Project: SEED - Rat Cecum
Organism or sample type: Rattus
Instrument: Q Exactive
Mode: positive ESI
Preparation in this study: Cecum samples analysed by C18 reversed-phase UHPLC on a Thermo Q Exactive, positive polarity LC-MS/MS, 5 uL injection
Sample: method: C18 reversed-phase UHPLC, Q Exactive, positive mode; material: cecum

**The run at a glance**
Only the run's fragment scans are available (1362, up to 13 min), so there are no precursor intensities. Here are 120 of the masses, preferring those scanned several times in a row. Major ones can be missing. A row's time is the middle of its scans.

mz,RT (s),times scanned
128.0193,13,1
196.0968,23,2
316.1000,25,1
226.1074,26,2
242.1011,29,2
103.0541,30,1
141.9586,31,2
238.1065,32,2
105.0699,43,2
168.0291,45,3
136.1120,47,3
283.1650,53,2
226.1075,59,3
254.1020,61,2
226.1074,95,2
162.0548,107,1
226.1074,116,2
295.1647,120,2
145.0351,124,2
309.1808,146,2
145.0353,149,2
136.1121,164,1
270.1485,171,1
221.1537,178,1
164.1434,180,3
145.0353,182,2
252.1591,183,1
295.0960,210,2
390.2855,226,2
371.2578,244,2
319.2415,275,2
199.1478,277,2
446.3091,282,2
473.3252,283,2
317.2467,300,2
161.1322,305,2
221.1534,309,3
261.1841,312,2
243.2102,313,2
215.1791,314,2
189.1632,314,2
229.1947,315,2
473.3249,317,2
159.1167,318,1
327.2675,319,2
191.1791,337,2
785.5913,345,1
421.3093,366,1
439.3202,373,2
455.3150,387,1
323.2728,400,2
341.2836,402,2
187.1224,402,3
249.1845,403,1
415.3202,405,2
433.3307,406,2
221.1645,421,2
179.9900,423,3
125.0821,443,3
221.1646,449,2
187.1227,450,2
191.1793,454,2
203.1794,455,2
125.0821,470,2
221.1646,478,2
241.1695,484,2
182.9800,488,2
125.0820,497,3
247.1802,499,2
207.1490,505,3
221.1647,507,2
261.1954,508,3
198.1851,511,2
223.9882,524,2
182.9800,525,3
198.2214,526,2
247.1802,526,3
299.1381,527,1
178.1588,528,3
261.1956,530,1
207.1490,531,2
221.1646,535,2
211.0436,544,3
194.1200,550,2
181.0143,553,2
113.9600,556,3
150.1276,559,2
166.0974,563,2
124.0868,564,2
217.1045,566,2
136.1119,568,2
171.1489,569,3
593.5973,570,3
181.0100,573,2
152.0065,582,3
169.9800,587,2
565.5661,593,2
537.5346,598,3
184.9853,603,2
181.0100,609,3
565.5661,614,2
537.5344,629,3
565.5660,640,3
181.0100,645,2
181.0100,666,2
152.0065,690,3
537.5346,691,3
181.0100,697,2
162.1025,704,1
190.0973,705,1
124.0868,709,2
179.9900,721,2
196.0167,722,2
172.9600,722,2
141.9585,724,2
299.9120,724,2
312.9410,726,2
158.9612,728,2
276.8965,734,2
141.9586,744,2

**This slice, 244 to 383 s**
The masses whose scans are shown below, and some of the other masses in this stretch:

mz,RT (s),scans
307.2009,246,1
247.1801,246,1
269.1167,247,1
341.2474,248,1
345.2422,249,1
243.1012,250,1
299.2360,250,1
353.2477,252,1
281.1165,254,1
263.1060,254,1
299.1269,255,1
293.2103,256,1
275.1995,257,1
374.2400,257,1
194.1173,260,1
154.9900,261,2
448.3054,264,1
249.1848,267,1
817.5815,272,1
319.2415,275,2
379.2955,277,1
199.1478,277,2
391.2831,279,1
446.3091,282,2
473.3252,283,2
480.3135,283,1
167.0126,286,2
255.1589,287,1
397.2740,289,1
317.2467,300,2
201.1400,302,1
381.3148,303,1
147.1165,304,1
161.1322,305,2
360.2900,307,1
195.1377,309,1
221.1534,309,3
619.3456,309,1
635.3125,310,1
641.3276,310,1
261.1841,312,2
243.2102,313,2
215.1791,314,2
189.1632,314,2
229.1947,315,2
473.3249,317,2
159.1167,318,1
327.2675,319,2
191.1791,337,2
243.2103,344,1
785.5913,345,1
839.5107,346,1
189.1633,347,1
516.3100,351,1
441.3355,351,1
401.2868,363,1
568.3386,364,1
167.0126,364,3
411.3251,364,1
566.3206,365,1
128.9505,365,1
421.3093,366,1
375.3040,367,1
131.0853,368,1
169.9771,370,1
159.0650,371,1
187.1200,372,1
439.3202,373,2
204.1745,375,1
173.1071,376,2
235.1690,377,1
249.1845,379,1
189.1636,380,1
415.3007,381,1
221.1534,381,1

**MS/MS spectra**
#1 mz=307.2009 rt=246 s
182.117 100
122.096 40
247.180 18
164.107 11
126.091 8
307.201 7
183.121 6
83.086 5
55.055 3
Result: Ion formula probably C17H27N2O3+. (p = 0.51).
Assigned peaks:
  m/z 307.201 C17H27N2O3+ precursor
  m/z 247.180 C15H23N2O+
  m/z 182.117 C10H16NO2+
  m/z 164.107 C10H14NO+
  m/z 126.091 C7H12NO+
  m/z 122.096 C8H12N+
  m/z 83.086 C6H11+

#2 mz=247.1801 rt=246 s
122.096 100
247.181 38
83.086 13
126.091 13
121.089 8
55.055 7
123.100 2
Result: The ion is C15H23N2O+. (p = 0.98).
Assigned peaks:
  m/z 247.181 C15H23N2O+ precursor
  m/z 126.091 C7H12NO+
  m/z 122.096 C8H12N+
  m/z 83.086 C6H11+
  m/z 55.055 C4H7+

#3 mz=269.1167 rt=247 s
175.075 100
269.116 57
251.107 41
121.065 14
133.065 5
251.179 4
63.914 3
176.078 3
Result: The ion is C17H17O3+. (p = 1.00).
Assigned peaks:
  m/z 269.116 C17H17O3+ precursor
  m/z 251.107 C17H15O2+
  m/z 175.075 C11H11O2+
  m/z 133.065 C9H9O+
  m/z 121.065 C8H9O+

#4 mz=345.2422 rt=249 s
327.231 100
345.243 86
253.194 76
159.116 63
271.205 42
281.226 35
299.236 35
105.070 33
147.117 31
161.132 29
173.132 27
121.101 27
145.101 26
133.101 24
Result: The ion is C22H33O3+. (p = 1.00).
Candidates, with the chance of each:
  Dinorhyocholic acid, CC(C(=O)O)C1CCC2C3C(O)C(O)C4CC(O)CCC4(C)C3CCC12C as [M+H-2H2O]+: 0.17
  CC1C(=O)OC2CC3C4CCC5CC6OC6CC5(C)C4CCC3(C)C21 as [M+H]+: 0.09
  CC1C(=O)OC2CC3C4CCC5CC(O)C(O)CC5(C)C4CCC3(C)C21 as [M+H-H2O]+: 0.07
  CC(C(=O)O)C1CCC2C3CC(=O)C45CC4CCC5(C)C3CCC12C as [M+H]+: 0.04
  CC1C(=O)OC2CC3C4CCC5CC(=O)CCC5(C)C4CCC3(C)C21 as [M+H]+: 0.04
  other: 0.59
Assigned peaks:
  m/z 345.243 C22H33O3+ precursor
  m/z 327.231 C22H31O2+
  m/z 299.236 C21H31O+
  m/z 281.226 C21H29+
  m/z 271.205 C19H27O+
  m/z 253.194 C19H25+
  m/z 173.132 C13H17+
  m/z 161.132 C12H17+
  m/z 159.116 C12H15+
  m/z 147.117 C11H15+
  m/z 145.101 C11H13+
  m/z 133.101 C10H13+
  m/z 121.101 C9H13+
  m/z 105.070 C8H9+

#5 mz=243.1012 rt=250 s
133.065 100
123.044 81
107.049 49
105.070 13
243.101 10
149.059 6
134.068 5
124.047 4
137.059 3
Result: [M+H]+ of Equol (C15H14O3); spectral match. c1c(O)ccc2c1OCC(c1ccc(O)cc1)C2 Isomers are not excluded. (Phenylpropanoids and polyketides / Isoflavonoids).
Assigned peaks:
  m/z 243.101 C15H15O3+ precursor
  m/z 149.059 C9H9O2+ (piece *C1COc2cc(O)ccc2C1)
  m/z 137.059 C8H9O2+
  m/z 133.065 C9H9O+
  m/z 123.044 C7H7O2+
  m/z 107.049 C7H7O+ hydroxybenzyl
  m/z 105.070 C8H9+

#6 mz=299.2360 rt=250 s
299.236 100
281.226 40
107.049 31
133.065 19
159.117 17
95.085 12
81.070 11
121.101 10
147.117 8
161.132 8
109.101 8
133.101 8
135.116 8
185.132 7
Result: The ion is C21H31O+. (p = 1.00). Class: Steroids and steroid derivatives.
Assigned peaks:
  m/z 299.236 C21H31O+ precursor
  m/z 281.226 C21H29+
  m/z 185.132 C14H17+
  m/z 161.132 C12H17+
  m/z 159.117 C12H15+
  m/z 147.117 C11H15+
  m/z 135.116 C10H15+
  m/z 133.101 C10H13+
  m/z 133.065 C9H9O+
  m/z 121.101 C9H13+
  m/z 109.101 C8H13+
  m/z 107.049 C7H7O+
  m/z 95.085 C7H11+
  m/z 81.070 C6H9+

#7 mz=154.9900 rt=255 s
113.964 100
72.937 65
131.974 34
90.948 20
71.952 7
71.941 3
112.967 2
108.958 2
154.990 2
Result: Reads as inorganic or metal-containing ion. (p = 0.80)

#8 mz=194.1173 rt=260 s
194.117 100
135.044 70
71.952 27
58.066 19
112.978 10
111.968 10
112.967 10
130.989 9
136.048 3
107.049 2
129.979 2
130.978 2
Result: C11H16NO2+; most likely C11H16NO2 as [M]+. No structure assigned. (p = 0.81).
Candidates for C11H16NO2 [M]+, with the chance of each:
  (4-carboxyphenyl)methyl-trimethylazanium, C[N+](C)(C)Cc1ccc(C(=O)O)cc1: 0.48
  (3-carboxyphenyl)methyl-trimethylazanium, C[N+](C)(C)Cc1cccc(C(=O)O)c1: 0.03
  other: 0.49
Assigned peaks:
  m/z 194.117 C11H16NO2+ precursor
  m/z 135.044 C8H7O2+
  m/z 58.066 C3H8N+

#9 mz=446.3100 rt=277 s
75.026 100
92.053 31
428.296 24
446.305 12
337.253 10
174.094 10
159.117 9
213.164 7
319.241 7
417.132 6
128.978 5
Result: Ion formula probably C27H44NO2S+. (p = 0.51).
Candidates for C27H45NO3S [M+H-H2O]+, with the chance of each:
  CSCCNC(=O)CCC(C)C1CCC2C3C(=O)CC4CC(O)CCC4(C)C3CCC12C (in silico): 0.14
  other: 0.86
Assigned peaks:
  m/z 446.305 C27H44NO2S+ precursor
  m/z 428.296 C27H42NOS+
  m/z 337.253 C24H33O+
  m/z 319.241 C24H31+
  m/z 213.164 C16H21+
  m/z 174.094 C8H16NOS+
  m/z 159.117 C12H15+
  m/z 92.053 C3H10NS+
  m/z 75.026 C3H7S+

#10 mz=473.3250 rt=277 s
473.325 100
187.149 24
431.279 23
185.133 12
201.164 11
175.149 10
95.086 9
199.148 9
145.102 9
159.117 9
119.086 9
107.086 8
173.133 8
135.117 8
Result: Ion formula probably C29H45O5+. (p = 0.53).
Assigned peaks:
  m/z 473.325 C29H45O5+ precursor
  m/z 431.279 C26H39O5+
  m/z 201.164 C15H21+
  m/z 199.148 C15H19+
  m/z 187.149 C14H19+
  m/z 185.133 C14H17+
  m/z 175.149 C13H19+
  m/z 173.133 C13H17+
  m/z 159.117 C12H15+
  m/z 145.102 C11H13+
  m/z 135.117 C10H15+
  m/z 119.086 C9H11+
  m/z 107.086 C8H11+
  m/z 95.086 C7H11+

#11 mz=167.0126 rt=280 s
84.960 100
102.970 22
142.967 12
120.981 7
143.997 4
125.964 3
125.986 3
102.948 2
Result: Reads as inorganic or metal-containing ion. (p = 0.80)

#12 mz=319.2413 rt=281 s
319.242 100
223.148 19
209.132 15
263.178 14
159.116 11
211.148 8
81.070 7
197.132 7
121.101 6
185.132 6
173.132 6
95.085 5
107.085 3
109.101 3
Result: Ion formula probably C24H31+. (p = 0.77).
Assigned peaks:
  m/z 319.242 C24H31+ precursor
  m/z 263.178 C20H23+
  m/z 223.148 C17H19+
  m/z 211.148 C16H19+
  m/z 209.132 C16H17+
  m/z 197.132 C15H17+
  m/z 185.132 C14H17+
  m/z 173.132 C13H17+
  m/z 159.116 C12H15+
  m/z 121.101 C9H13+
  m/z 109.101 C8H13+
  m/z 107.085 C8H11+
  m/z 95.085 C7H11+
  m/z 81.070 C6H9+

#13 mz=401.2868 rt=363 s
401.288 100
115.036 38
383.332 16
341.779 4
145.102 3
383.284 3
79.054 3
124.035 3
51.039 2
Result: C20H42NaO6+; most likely C20H42O6 as [M+Na]+. No structure assigned. This scan alone may not settle the call. (p = 0.80).
Assigned peaks:
  m/z 401.288 C20H42NaO6+ precursor
  m/z 145.102 C11H13+
  m/z 115.036 C3H8NaO3+
  m/z 79.054 C6H7+

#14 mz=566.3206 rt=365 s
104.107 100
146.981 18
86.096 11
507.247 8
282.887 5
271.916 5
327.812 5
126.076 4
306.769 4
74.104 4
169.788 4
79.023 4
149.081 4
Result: Tentatively the lipid LPC 20:4 (C28H50NO7P, [M+Na]+). (p = 0.53).
Assigned peaks:
  m/z 507.247 C25H41NaO7P+
  m/z 146.981 C2H5NaO4P+
  m/z 104.107 C5H14NO+
  m/z 86.096 C5H12N+

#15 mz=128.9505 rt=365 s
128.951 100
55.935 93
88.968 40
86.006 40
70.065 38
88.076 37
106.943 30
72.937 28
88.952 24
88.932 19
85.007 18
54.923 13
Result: Likely iron adduct ion: FeC2H3NO2+. (p = 0.97)

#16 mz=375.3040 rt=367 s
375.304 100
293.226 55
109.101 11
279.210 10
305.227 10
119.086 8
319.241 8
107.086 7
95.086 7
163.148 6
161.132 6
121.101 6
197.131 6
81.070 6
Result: The ion is C28H39+. This scan alone may not settle the call. (p = 0.94).
Assigned peaks:
  m/z 375.304 C28H39+ precursor
  m/z 319.241 C24H31+
  m/z 305.227 C23H29+
  m/z 293.226 C22H29+
  m/z 279.210 C21H27+
  m/z 163.148 C12H19+
  m/z 161.132 C12H17+
  m/z 121.101 C9H13+
  m/z 119.086 C9H11+
  m/z 109.101 C8H13+
  m/z 107.086 C8H11+
  m/z 95.086 C7H11+
  m/z 81.070 C6H9+

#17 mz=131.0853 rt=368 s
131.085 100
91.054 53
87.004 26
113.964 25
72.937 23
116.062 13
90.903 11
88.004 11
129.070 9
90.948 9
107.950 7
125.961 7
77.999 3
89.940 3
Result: Ion formula probably C10H11+.

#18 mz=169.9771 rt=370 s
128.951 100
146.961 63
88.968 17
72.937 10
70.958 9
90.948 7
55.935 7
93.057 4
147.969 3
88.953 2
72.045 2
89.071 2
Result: Reads as inorganic or metal-containing ion. (p = 0.80)

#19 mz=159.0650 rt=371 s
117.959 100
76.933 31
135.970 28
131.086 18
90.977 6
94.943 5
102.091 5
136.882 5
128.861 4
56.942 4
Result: Reads as inorganic or metal-containing ion. (p = 0.80)

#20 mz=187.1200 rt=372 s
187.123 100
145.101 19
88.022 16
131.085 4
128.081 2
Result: C12H15N2+; most likely C12H14N2 as [M+H]+. No structure assigned. (p = 0.76).
Assigned peaks:
  m/z 187.123 C12H15N2+ precursor
  m/z 145.101 C11H13+
  m/z 131.085 C10H11+

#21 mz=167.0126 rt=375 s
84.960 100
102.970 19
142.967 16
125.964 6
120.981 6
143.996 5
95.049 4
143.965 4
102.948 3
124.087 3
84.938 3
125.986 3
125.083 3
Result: Reads as inorganic or metal-containing ion. (p = 0.80)

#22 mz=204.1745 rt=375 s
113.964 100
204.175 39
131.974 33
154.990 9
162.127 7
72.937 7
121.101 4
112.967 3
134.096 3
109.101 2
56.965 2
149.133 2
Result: The ion is C14H22N+. This ion alone may not settle the call. Some main peaks are unassigned, so the spectrum may be mixed.

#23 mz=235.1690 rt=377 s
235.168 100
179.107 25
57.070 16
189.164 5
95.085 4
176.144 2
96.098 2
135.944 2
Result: [M+H]+ of C15H22O2, probably 3,5-Ditert-butyl-4-hydroxybenzaldehyde, CC(C)(C)c1cc(C=O)cc(C(C)(C)C)c1O. (p = 0.86).
Candidates for C15H22O2 [M+H]+, with the chance of each:
  3,5-Ditert-butyl-4-hydroxybenzaldehyde, CC(C)(C)c1cc(C=O)cc(C(C)(C)C)c1O: 0.86
  3,5-Di-tert-butylsalicylaldehyde, CC(C)(C)c1cc(C=O)c(O)c(C(C)(C)C)c1: 0.06
  other: 0.08
Assigned peaks:
  m/z 235.168 C15H23O2+ precursor
  m/z 189.164 C14H21+
  m/z 179.107 C11H15O2+ (piece *c1cc(C=O)cc(C(C)(C)C)c1O)
  m/z 95.085 C7H11+
  m/z 57.070 C4H9+ (piece *C(C)(C)C)

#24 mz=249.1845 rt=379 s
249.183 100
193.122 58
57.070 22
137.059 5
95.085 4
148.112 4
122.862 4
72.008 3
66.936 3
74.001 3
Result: Losses from the precursor: C4H8 to 193.122. Tentative formulas, best first: C16H25O2+ 0.75. If C16H25O2+: fragment formulas: 193.122 C12H17O2+, 137.059 C8H9O2+, 95.085 C7H11+, 57.070 C4H9+.

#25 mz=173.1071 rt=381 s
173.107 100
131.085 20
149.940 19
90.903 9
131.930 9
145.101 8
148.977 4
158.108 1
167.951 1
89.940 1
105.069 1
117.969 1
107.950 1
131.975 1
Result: Reads as inorganic or metal-containing ion. This scan alone may not settle the call. (p = 0.78)

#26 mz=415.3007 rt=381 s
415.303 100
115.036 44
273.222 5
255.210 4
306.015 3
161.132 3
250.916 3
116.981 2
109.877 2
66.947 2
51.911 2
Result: Ion formula probably C21H44NaO6+. This scan alone may not settle the call. (p = 0.87).
Assigned peaks:
  m/z 415.303 C21H44NaO6+ precursor
  m/z 273.222 C19H29O+
  m/z 161.132 C12H17+
  m/z 115.036 C3H8NaO3+

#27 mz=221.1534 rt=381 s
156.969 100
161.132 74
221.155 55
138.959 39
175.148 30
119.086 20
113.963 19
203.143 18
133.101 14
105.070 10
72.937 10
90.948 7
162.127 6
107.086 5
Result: C14H21O2+; most likely C14H20O2 as [M+H]+. No structure assigned. (p = 0.87).
Assigned peaks:
  m/z 221.155 C14H21O2+ precursor
  m/z 203.143 C14H19O+
  m/z 175.148 C13H19+
  m/z 161.132 C12H17+
  m/z 133.101 C10H13+
  m/z 119.086 C9H11+
  m/z 107.086 C8H11+
  m/z 105.070 C8H9+

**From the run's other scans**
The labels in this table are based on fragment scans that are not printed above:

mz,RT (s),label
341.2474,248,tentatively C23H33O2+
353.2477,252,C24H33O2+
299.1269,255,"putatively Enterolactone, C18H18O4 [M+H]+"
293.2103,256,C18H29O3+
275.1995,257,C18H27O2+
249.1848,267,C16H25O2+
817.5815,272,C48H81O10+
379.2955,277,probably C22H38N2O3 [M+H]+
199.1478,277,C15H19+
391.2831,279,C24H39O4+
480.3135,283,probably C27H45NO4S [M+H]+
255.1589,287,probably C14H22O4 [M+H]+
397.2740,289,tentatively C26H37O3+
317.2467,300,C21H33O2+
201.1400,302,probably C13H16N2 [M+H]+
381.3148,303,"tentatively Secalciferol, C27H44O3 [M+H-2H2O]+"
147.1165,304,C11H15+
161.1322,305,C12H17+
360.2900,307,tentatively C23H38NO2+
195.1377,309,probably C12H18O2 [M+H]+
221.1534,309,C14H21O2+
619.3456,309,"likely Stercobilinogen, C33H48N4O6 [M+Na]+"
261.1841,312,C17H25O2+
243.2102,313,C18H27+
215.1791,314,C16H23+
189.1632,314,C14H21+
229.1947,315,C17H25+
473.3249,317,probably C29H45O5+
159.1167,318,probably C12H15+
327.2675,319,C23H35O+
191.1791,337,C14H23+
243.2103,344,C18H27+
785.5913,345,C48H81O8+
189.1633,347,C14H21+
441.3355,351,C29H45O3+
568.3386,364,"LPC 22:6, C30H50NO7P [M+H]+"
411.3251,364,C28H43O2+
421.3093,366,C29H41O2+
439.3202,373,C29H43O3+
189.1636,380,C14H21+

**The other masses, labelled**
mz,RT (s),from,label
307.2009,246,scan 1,tentatively C17H27N2O3+
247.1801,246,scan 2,C15H23N2O+
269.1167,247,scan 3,C17H17O3+
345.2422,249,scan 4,C22H33O3+
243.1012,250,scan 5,"putatively Equol, C15H14O3 [M+H]+"
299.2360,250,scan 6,C21H31O+
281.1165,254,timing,probably [M+H-H2O]+ of the molecule that gives 299.1269 (putatively Enterolactone)
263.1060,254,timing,probably [M+H-2H2O]+ of the molecule that gives 299.1269 (putatively Enterolactone)
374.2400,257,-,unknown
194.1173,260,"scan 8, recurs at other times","probably C11H16NO2 [M]+ (perhaps background, or a peak's tail)"
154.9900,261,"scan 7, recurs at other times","probably an inorganic or metal-containing ion (perhaps background, or a peak's tail)"
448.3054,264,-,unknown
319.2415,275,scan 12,tentatively C24H31+
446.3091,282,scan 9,tentatively C27H44NO2S+
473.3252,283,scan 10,tentatively C29H45O5+
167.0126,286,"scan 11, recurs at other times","probably an inorganic or metal-containing ion (perhaps background, or a peak's tail)"
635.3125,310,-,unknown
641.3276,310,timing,probably [M+2Na-H]+ of the molecule that gives 619.3456 (likely Stercobilinogen)
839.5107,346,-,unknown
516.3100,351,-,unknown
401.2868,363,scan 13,probably C20H42O6 [M+Na]+
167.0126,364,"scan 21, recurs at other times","probably an inorganic or metal-containing ion (perhaps background, or a peak's tail)"
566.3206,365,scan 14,"tentatively LPC 20:4, C28H50NO7P [M+Na]+"
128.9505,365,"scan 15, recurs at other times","probably an iron adduct ion (perhaps background, or a peak's tail)"
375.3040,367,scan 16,probably C28H39+
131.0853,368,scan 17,tentatively C10H11+
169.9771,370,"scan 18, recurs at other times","probably an inorganic or metal-containing ion (perhaps background, or a peak's tail)"
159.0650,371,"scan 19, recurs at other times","probably an inorganic or metal-containing ion (perhaps background, or a peak's tail)"
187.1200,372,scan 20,probably C12H14N2 [M+H]+
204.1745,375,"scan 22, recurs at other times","probably C14H22N+ (the spectrum may be mixed) (perhaps background, or a peak's tail)"
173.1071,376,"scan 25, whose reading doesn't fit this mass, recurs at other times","unknown (perhaps background, or a peak's tail)"
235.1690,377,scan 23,"likely 3,5-Ditert-butyl-4-hydroxybenzaldehyde, C15H22O2 [M+H]+, usually a lab contaminant"
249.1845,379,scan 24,unknown
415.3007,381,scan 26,tentatively C21H44NaO6+
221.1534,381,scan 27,probably C14H20O2 [M+H]+

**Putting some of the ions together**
- At 255 s, 3 masses probably come from one molecule, putatively Enterolactone (C18H18O4): 299.1269 [M+H]+, 281.1165 [M+H-H2O]+ and 263.1060 [M+H-2H2O]+.
- At 309 s, 2 masses probably come from one molecule, likely Stercobilinogen (C33H48N4O6): 619.3456 [M+Na]+ and 641.3276 [M+2Na-H]+.